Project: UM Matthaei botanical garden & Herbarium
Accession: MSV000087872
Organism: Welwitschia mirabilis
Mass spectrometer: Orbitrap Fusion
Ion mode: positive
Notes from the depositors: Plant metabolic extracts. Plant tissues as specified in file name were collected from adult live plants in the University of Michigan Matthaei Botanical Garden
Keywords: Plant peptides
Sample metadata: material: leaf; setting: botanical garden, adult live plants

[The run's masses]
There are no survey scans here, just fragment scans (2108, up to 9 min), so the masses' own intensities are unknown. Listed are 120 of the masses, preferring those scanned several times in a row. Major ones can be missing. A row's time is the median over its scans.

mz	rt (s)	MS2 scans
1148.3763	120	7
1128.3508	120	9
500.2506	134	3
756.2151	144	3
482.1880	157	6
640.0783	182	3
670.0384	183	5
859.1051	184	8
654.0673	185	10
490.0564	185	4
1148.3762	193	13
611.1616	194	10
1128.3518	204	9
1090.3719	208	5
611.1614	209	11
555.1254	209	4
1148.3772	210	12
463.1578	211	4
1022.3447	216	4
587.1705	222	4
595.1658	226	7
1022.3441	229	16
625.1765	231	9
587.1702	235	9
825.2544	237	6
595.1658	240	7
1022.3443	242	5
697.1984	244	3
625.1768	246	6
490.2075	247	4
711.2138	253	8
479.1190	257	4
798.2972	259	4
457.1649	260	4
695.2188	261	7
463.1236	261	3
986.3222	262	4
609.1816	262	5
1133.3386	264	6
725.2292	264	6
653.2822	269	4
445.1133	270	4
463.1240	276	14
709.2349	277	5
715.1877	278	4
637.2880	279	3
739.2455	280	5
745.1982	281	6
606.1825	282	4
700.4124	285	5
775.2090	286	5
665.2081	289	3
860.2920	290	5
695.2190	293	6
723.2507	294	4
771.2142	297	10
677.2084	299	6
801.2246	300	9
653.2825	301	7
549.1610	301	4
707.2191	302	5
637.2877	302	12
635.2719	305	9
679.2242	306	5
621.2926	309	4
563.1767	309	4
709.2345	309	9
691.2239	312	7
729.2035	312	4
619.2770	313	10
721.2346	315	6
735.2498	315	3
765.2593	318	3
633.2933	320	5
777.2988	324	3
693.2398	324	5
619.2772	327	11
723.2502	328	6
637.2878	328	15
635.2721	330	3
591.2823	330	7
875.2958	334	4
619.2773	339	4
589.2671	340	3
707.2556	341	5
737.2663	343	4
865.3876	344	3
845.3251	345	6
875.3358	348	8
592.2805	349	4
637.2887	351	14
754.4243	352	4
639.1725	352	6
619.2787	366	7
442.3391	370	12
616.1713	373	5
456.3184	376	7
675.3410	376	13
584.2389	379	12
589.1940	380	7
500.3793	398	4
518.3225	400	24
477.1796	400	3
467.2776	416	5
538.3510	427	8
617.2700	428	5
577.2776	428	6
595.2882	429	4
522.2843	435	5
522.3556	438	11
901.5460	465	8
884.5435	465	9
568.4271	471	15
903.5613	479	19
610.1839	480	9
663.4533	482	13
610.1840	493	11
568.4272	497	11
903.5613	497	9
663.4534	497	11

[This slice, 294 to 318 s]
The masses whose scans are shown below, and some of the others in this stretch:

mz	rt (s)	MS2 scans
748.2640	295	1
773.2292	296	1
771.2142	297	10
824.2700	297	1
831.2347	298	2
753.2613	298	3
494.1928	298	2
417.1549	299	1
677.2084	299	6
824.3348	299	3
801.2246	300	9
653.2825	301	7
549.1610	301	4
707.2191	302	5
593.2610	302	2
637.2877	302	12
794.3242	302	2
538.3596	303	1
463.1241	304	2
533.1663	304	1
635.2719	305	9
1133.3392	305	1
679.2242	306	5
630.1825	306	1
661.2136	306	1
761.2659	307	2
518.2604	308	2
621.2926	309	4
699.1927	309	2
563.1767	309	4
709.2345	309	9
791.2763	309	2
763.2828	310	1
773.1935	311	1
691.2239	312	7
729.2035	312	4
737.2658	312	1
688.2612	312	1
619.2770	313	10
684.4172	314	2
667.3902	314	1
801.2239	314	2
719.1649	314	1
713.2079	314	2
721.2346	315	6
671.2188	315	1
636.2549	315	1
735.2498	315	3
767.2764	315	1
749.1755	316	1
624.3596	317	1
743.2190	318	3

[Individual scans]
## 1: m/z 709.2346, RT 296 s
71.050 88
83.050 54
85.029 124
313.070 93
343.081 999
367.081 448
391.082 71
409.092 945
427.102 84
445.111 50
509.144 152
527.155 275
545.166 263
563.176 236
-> C33H41O17+; most likely C33H40O17 as [M+H]+. No structure assigned. (p = 0.99). Likely class: Flavonoids.
Assigned peaks: 563.176 = C27H31O13+; 545.166 = C27H29O12+; 527.155 = C27H27O11+; 445.111 = C22H21O10+; 427.102 = C22H19O9+; 409.092 = C22H17O8+; 367.081 = C20H15O7+; 343.081 = C18H15O7+; 313.070 = C17H13O6+; 85.029 = C4H5O2+; 83.050 = C5H7O+; 71.050 = C4H7O+

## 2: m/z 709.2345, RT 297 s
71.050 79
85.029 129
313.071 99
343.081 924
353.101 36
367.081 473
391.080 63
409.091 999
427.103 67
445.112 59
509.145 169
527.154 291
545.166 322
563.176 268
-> C33H41O17+; most likely C33H40O17 as [M+H]+. No structure assigned. (p = 0.99).
Assigned peaks: 563.176 = C27H31O13+; 545.166 = C27H29O12+; 527.154 = C27H27O11+; 445.112 = C22H21O10+; 427.103 = C22H19O9+; 409.091 = C22H17O8+; 367.081 = C20H15O7+; 343.081 = C18H15O7+; 313.071 = C17H13O6+; 85.029 = C4H5O2+; 71.050 = C4H7O+

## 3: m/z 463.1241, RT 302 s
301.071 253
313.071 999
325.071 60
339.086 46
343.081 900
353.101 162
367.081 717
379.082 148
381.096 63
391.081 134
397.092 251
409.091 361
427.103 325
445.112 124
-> Composition C22H23O11+; not identified further. (p = 1.00). Likely class: Flavonoids.
Assigned peaks: 445.112 = C22H21O10+; 427.103 = C22H19O9+; 409.091 = C22H17O8+; 397.092 = C21H17O8+; 391.081 = C22H15O7+; 381.096 = C21H17O7+; 379.082 = C21H15O7+; 367.081 = C20H15O7+; 353.101 = C20H17O6+; 343.081 = C18H15O7+; 339.086 = C19H15O6+; 325.071 = C18H13O6+; 313.071 = C17H13O6+; 301.071 = C16H13O6+

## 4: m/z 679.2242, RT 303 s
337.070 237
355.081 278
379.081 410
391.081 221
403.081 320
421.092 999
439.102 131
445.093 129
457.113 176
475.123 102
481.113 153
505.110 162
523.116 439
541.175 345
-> Best ion formula, uncertain: C32H39O16+. A better scan would help confirm this. Some main peaks are unassigned, so the spectrum may be mixed.

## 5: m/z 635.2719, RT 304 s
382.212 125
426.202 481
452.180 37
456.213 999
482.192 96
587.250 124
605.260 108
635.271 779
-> C33H39N4O9+; most likely C33H38N4O9 as [M+H]+. No structure assigned. A better scan would help confirm this. (p = 0.86).
Assigned peaks: 635.271 = C33H39N4O9+ precursor; 605.260 = C32H37N4O8+; 587.250 = C32H35N4O7+; 482.192 = C25H28N3O7+; 456.213 = C24H30N3O6+; 426.202 = C23H28N3O5+; 382.212 = C22H28N3O3+

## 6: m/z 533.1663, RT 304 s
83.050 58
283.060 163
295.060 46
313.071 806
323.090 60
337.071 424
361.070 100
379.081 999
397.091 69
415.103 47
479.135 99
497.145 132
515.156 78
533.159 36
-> C26H29O12+; most likely C26H28O12 as [M+H]+. No structure assigned. (p = 0.72).
Assigned peaks: 515.156 = C26H27O11+; 497.145 = C26H25O10+; 479.135 = C26H23O9+; 415.103 = C21H19O9+; 397.091 = C21H17O8+; 337.071 = C19H13O6+; 323.090 = C19H15O5+; 313.071 = C17H13O6+; 295.060 = C17H11O5+; 283.060 = C16H11O5+; 83.050 = C5H7O+

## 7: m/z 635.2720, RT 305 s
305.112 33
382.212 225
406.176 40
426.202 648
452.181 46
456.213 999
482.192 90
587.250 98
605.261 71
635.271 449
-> Best ion formula, uncertain: C33H39N4O9+. A better scan would help confirm this. (p = 0.76).
Assigned peaks: 635.271 = C33H39N4O9+ precursor; 605.261 = C32H37N4O8+; 587.250 = C32H35N4O7+; 482.192 = C25H28N3O7+; 456.213 = C24H30N3O6+; 452.181 = C24H26N3O6+; 426.202 = C23H28N3O5+; 406.176 = C23H24N3O4+; 382.212 = C22H28N3O3+

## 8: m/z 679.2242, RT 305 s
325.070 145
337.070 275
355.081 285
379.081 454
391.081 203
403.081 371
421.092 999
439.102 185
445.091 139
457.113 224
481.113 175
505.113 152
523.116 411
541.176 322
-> Best ion formula, uncertain: C32H39O16+. A better scan would help confirm this. Some main peaks are unassigned, so the spectrum may be mixed.

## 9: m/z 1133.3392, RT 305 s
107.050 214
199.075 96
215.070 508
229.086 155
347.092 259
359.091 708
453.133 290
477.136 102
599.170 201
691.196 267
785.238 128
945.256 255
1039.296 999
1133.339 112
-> C70H53O15+; most likely C70H52O15 as [M+H]+. No structure assigned. (p = 0.85).
Assigned peaks: 1133.339 = C70H53O15+ precursor; 1039.296 = C64H47O14+; 945.256 = C58H41O13+; 785.238 = C49H37O10+; 691.196 = C43H31O9+; 477.136 = C30H21O6+; 453.133 = C28H21O6+; 359.091 = C22H15O5+; 347.092 = C21H15O5+; 229.086 = C14H13O3+; 215.070 = C13H11O3+; 199.075 = C13H11O2+; 107.050 = C7H7O+

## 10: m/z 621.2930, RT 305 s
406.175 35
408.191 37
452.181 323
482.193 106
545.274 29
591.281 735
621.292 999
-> C32H45O12+; most likely C32H44O12 as [M+H]+. No structure assigned. A better scan would help confirm this. (p = 0.73).
Assigned peaks: 621.292 = C32H45O12+ precursor; 591.281 = C31H43O11+
Structure candidates for C32H44O12 [M+H]+, most likely first: Lanceotoxin A, CC(=O)OC12CCC3C(CCC4(C)C(c5ccc(=O)oc5)CCC34O)C1(C=O)CCC(OC(=O)C(O)C(O)C(O)C(C)O)C2 0.06; CC(=O)OC1C(O)C(CO)OC(OC2CCC3(C=O)C4CCC5(C)C(c6ccc(=O)oc6)CCC5(O)C4CCC3(O)C2)C1O (in silico) 0.04; none of these 0.90

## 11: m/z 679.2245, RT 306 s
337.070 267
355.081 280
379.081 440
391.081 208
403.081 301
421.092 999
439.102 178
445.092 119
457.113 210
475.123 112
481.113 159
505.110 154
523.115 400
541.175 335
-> Best ion formula, uncertain: C32H39O16+. A better scan would help confirm this. Some main peaks are unassigned, so the spectrum may be mixed.

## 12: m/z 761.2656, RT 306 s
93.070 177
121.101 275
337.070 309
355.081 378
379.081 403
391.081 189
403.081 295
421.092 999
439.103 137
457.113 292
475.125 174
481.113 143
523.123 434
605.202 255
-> C37H45O17+; most likely C37H44O17 as [M+H]+. No structure assigned. (p = 0.95).
Assigned peaks: 523.123 = C27H23O11+; 481.113 = C25H21O10+; 475.125 = C23H23O11+; 457.113 = C23H21O10+; 439.103 = C23H19O9+; 421.092 = C23H17O8+; 403.081 = C23H15O7+; 391.081 = C22H15O7+; 379.081 = C21H15O7+; 355.081 = C19H15O7+; 337.070 = C19H13O6+; 121.101 = C9H13+; 93.070 = C7H9+

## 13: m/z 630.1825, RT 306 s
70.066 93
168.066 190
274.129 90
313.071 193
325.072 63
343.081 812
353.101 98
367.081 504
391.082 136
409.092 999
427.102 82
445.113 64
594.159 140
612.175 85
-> Best ion formula, uncertain: C30H32NO14+. (p = 0.58).
Assigned peaks: 612.175 = C30H30NO13+; 594.159 = C30H28NO12+; 445.113 = C22H21O10+; 427.102 = C22H19O9+; 409.092 = C22H17O8+; 391.082 = C22H15O7+; 367.081 = C20H15O7+; 353.101 = C20H17O6+; 343.081 = C18H15O7+; 325.072 = C18H13O6+; 313.071 = C17H13O6+; 274.129 = C12H20NO6+; 168.066 = C8H10NO3+

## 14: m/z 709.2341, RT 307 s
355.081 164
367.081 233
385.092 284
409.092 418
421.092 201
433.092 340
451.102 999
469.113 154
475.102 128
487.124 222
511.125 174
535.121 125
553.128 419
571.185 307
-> Composition C33H41O17+; not identified further. A better scan would help confirm this. Some main peaks are unassigned, so the spectrum may be mixed.

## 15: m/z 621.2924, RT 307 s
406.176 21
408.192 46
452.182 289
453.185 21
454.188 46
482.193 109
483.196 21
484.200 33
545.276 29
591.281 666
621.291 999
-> C32H45O12+; most likely C32H44O12 as [M+H]+. No structure assigned. (p = 0.89). Likely class: Steroids and steroid derivatives. A better scan would help confirm this.
Assigned peaks: 621.291 = C32H45O12+ precursor; 591.281 = C31H43O11+; 545.276 = C30H41O9+
Structure candidates for C32H44O12 [M+H]+, most likely first: Lanceotoxin A, CC(=O)OC12CCC3C(CCC4(C)C(c5ccc(=O)oc5)CCC34O)C1(C=O)CCC(OC(=O)C(O)C(O)C(O)C(C)O)C2 0.08; CC(=O)OC1C(O)C(CO)OC(OC2CCC3(C=O)C4CCC5(C)C(c6ccc(=O)oc6)CCC5(O)C4CCC3(O)C2)C1O (in silico) 0.05; none of these 0.87

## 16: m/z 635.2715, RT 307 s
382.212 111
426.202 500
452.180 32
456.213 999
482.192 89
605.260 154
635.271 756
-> Best ion formula, uncertain: C33H39N4O9+. A better scan would help confirm this. (p = 0.75).
Assigned peaks: 635.271 = C33H39N4O9+ precursor; 605.260 = C32H37N4O8+; 482.192 = C25H28N3O7+; 456.213 = C24H30N3O6+; 426.202 = C23H28N3O5+; 382.212 = C22H28N3O3+

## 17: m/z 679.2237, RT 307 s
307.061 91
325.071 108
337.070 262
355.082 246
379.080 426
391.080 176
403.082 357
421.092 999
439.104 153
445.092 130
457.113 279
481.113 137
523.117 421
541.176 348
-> Best ion formula, uncertain: C32H39O16+. A better scan would help confirm this. Some main peaks are unassigned, so the spectrum may be mixed.

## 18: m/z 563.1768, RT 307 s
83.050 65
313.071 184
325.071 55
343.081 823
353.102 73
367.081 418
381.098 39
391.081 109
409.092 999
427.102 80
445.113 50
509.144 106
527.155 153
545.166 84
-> C27H31O13+; most likely C27H30O13 as [M+H]+. No structure assigned. (p = 0.99).
Assigned peaks: 545.166 = C27H29O12+; 527.155 = C27H27O11+; 509.144 = C27H25O10+; 445.113 = C22H21O10+; 427.102 = C22H19O9+; 367.081 = C20H15O7+; 353.102 = C20H17O6+; 343.081 = C18H15O7+; 325.071 = C18H13O6+; 313.071 = C17H13O6+; 83.050 = C5H7O+

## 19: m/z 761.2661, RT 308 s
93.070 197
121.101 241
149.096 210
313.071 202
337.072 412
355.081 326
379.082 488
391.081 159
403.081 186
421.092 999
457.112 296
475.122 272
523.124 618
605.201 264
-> C37H45O17+; most likely C37H44O17 as [M+H]+. No structure assigned. (p = 0.96).
Assigned peaks: 523.124 = C27H23O11+; 475.122 = C23H23O11+; 457.112 = C23H21O10+; 421.092 = C23H17O8+; 403.081 = C23H15O7+; 391.081 = C22H15O7+; 379.082 = C21H15O7+; 355.081 = C19H15O7+; 337.072 = C19H13O6+; 313.071 = C17H13O6+; 149.096 = C10H13O+; 121.101 = C9H13+; 93.070 = C7H9+

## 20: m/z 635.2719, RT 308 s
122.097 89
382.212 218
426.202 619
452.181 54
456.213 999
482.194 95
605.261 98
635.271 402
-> Best ion formula, uncertain: C33H39N4O9+. A better scan would help confirm this. (p = 0.76).
Assigned peaks: 635.271 = C33H39N4O9+ precursor; 605.261 = C32H37N4O8+; 482.194 = C25H28N3O7+; 456.213 = C24H30N3O6+; 452.181 = C24H26N3O6+; 426.202 = C23H28N3O5+; 382.212 = C22H28N3O3+; 122.097 = C8H12N+

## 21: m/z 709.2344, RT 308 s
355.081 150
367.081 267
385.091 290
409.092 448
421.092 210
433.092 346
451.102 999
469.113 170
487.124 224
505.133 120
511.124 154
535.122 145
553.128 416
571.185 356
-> Composition C33H41O17+; not identified further. A better scan would help confirm this. Some main peaks are unassigned, so the spectrum may be mixed.

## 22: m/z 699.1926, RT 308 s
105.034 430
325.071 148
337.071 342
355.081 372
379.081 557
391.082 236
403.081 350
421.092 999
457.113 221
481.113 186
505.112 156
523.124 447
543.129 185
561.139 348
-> C34H35O16+; most likely C34H34O16 as [M+H]+. No structure assigned. (p = 0.99).
Assigned peaks: 561.139 = C30H25O11+; 523.124 = C27H23O11+; 505.112 = C27H21O10+; 481.113 = C25H21O10+; 457.113 = C23H21O10+; 421.092 = C23H17O8+; 403.081 = C23H15O7+; 391.082 = C22H15O7+; 379.081 = C21H15O7+; 355.081 = C19H15O7+; 337.071 = C19H13O6+; 325.071 = C18H13O6+; 105.034 = C7H5O+

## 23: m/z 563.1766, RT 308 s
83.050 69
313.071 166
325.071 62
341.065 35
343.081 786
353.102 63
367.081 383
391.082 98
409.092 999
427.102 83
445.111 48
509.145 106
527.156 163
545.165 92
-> C27H31O13+; most likely C27H30O13 as [M+H]+. No structure assigned. (p = 0.99).
Assigned peaks: 545.165 = C27H29O12+; 527.156 = C27H27O11+; 509.145 = C27H25O10+; 445.111 = C22H21O10+; 427.102 = C22H19O9+; 367.081 = C20H15O7+; 353.102 = C20H17O6+; 343.081 = C18H15O7+; 325.071 = C18H13O6+; 313.071 = C17H13O6+; 83.050 = C5H7O+

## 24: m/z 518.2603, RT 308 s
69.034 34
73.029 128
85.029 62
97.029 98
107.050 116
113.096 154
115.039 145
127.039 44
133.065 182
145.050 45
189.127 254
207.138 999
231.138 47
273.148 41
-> C24H40NO11+; most likely C24H36O11 as [M+NH4]+. No structure assigned. (p = 0.99).
Assigned peaks: 273.148 = C17H21O3+; 231.138 = C15H19O2+; 207.138 = C13H19O2+; 189.127 = C13H17O+; 145.050 = C6H9O4+; 133.065 = C9H9O+; 127.039 = C6H7O3+; 115.039 = C5H7O3+; 113.096 = C7H13O+; 107.050 = C7H7O+; 97.029 = C5H5O2+; 85.029 = C4H5O2+; 73.029 = C3H5O2+

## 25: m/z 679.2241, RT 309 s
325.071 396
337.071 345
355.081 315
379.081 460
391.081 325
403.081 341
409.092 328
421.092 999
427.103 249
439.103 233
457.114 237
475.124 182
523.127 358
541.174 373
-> Best ion formula, uncertain: C32H39O16+. A better scan would help confirm this. (p = 0.81).
Assigned peaks: 541.174 = C28H29O11+; 475.124 = C23H23O11+; 457.114 = C23H21O10+; 439.103 = C23H19O9+; 427.103 = C22H19O9+; 409.092 = C22H17O8+; 379.081 = C21H15O7+; 355.081 = C19H15O7+; 337.071 = C19H13O6+; 325.071 = C18H13O6+

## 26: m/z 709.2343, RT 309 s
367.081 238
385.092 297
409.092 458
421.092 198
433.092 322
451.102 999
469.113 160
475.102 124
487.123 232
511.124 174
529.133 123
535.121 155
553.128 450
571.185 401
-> Composition C33H41O17+; not identified further. A better scan would help confirm this. Some main peaks are unassigned, so the spectrum may be mixed.

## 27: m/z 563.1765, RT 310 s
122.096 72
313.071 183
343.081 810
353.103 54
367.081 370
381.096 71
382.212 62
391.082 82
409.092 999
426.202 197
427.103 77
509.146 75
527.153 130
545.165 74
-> C27H31O13+; most likely C27H30O13 as [M+H]+. No structure assigned. (p = 0.98).
Assigned peaks: 545.165 = C27H29O12+; 527.153 = C27H27O11+; 509.146 = C27H25O10+; 427.103 = C22H19O9+; 381.096 = C21H17O7+; 367.081 = C20H15O7+; 353.103 = C20H17O6+; 343.081 = C18H15O7+; 313.071 = C17H13O6+

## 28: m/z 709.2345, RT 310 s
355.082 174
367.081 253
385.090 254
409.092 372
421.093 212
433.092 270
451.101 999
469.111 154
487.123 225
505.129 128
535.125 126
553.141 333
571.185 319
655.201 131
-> Best ion formula, uncertain: C33H41O17+. This ion alone may not settle the call. (p = 0.87).
Assigned peaks: 655.201 = C33H35O14+; 553.141 = C21H29O17+; 487.123 = C24H23O11+; 469.111 = C24H21O10+; 409.092 = C22H17O8+; 385.090 = C20H17O8+; 367.081 = C20H15O7+; 355.082 = C19H15O7+

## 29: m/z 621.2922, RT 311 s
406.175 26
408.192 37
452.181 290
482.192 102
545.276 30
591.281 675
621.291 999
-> C32H45O12+; most likely C32H44O12 as [M+H]+. No structure assigned. A better scan would help confirm this. (p = 0.88).
Assigned peaks: 621.291 = C32H45O12+ precursor; 591.281 = C31H43O11+; 545.276 = C30H41O9+
Structure candidates for C32H44O12 [M+H]+, most likely first: Lanceotoxin A, CC(=O)OC12CCC3C(CCC4(C)C(c5ccc(=O)oc5)CCC34O)C1(C=O)CCC(OC(=O)C(O)C(O)C(O)C(C)O)C2 0.08; CC(=O)OC1C(O)C(CO)OC(OC2CCC3(C=O)C4CCC5(C)C(c6ccc(=O)oc6)CCC5(O)C4CCC3(O)C2)C1O (in silico) 0.05; none of these 0.87

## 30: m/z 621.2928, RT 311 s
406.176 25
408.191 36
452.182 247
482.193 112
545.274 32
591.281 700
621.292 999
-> C32H45O12+; most likely C32H44O12 as [M+H]+. No structure assigned. (p = 0.84). Likely class: Steroids and steroid derivatives. A better scan would help confirm this.
Assigned peaks: 621.292 = C32H45O12+ precursor; 591.281 = C31H43O11+; 545.274 = C30H41O9+
Structure candidates for C32H44O12 [M+H]+, most likely first: Lanceotoxin A, CC(=O)OC12CCC3C(CCC4(C)C(c5ccc(=O)oc5)CCC34O)C1(C=O)CCC(OC(=O)C(O)C(O)C(O)C(C)O)C2 0.07; CC(=O)OC1C(O)C(CO)OC(OC2CCC3(C=O)C4CCC5(C)C(c6ccc(=O)oc6)CCC5(O)C4CCC3(O)C2)C1O (in silico) 0.04; none of these 0.89

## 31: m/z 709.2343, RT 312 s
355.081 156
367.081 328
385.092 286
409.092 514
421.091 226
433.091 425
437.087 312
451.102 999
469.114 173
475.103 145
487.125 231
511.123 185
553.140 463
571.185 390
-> Best ion formula, uncertain: C33H41O17+. This ion alone may not settle the call. (p = 0.89).
Assigned peaks: 571.185 = C22H35O17+; 553.140 = C21H29O17+; 487.125 = C24H23O11+; 469.114 = C24H21O10+; 409.092 = C22H17O8+; 385.092 = C20H17O8+; 367.081 = C20H15O7+; 355.081 = C19H15O7+

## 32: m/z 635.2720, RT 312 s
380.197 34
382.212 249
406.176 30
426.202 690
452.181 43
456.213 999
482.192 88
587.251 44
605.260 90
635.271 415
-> Best ion formula, uncertain: C33H39N4O9+. A better scan would help confirm this. (p = 0.77).
Assigned peaks: 635.271 = C33H39N4O9+ precursor; 605.260 = C32H37N4O8+; 587.251 = C32H35N4O7+; 482.192 = C25H28N3O7+; 456.213 = C24H30N3O6+; 452.181 = C24H26N3O6+; 426.202 = C23H28N3O5+; 382.212 = C22H28N3O3+

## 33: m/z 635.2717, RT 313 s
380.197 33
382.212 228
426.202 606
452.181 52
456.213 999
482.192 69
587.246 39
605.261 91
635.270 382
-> Best ion formula, uncertain: C33H39N4O9+. A better scan would help confirm this. (p = 0.77).
Assigned peaks: 635.270 = C33H39N4O9+ precursor; 605.261 = C32H37N4O8+; 482.192 = C25H28N3O7+; 456.213 = C24H30N3O6+; 452.181 = C24H26N3O6+; 426.202 = C23H28N3O5+; 382.212 = C22H28N3O3+

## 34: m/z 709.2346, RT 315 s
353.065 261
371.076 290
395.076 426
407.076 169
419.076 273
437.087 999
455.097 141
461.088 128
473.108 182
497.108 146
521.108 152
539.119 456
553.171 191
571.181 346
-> Best ion formula, uncertain: C33H41O17+. This ion alone may not settle the call. Some main peaks are unassigned, so the spectrum may be mixed.

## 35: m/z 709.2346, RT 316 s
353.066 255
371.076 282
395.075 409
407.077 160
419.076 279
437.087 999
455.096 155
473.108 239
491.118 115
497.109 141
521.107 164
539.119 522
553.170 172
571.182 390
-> Composition C33H41O17+; not identified further. This ion alone may not settle the call. Some main peaks are unassigned, so the spectrum may be mixed.

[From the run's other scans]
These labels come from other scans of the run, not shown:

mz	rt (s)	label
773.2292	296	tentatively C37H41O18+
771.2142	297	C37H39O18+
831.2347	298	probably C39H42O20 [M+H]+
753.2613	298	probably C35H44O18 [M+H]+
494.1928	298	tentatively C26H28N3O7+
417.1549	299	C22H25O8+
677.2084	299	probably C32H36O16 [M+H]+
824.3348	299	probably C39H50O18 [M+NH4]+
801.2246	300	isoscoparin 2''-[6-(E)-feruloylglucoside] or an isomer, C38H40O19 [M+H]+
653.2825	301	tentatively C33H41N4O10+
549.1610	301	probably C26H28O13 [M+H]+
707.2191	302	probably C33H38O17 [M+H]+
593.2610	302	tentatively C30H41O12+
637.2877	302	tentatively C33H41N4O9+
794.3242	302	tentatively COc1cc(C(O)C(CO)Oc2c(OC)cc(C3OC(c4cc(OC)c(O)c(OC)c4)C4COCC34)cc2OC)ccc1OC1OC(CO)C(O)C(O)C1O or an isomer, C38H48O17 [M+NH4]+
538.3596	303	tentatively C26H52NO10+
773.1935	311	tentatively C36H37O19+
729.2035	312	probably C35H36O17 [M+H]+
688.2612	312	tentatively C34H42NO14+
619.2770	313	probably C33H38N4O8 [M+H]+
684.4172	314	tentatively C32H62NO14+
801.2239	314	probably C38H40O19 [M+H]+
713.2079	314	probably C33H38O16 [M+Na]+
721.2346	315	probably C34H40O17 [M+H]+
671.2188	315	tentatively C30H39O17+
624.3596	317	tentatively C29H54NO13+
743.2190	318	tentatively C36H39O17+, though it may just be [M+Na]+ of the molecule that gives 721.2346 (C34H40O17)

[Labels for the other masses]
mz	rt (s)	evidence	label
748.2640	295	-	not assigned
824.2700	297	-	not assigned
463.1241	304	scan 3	C22H23O11+
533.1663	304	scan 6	probably C26H28O12 [M+H]+
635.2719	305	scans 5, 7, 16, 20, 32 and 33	probably C33H38N4O9 [M+H]+
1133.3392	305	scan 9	probably C70H52O15 [M+H]+
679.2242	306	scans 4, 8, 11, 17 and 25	tentatively C32H39O16+ (the spectrum may be mixed)
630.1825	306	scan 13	tentatively C30H32NO14+
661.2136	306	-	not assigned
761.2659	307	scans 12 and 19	probably C37H44O17 [M+H]+
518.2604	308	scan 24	probably C24H36O11 [M+NH4]+
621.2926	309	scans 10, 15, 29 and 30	probably C32H44O12 [M+H]+
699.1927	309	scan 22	probably C34H34O16 [M+H]+
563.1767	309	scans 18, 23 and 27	probably C27H30O13 [M+H]+
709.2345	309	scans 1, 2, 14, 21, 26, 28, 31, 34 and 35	probably C33H40O17 [M+H]+
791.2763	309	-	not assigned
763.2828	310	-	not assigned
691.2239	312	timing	probably [M+H]+ of the molecule that gives 713.2079 (C33H38O16)
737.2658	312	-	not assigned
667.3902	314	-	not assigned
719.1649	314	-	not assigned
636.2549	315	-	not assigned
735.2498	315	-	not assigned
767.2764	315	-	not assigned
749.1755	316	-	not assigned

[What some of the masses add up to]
- At 314 s, 2 masses probably come from one molecule, C33H38O16: 713.2079 [M+Na]+ and 691.2239 [M+H]+.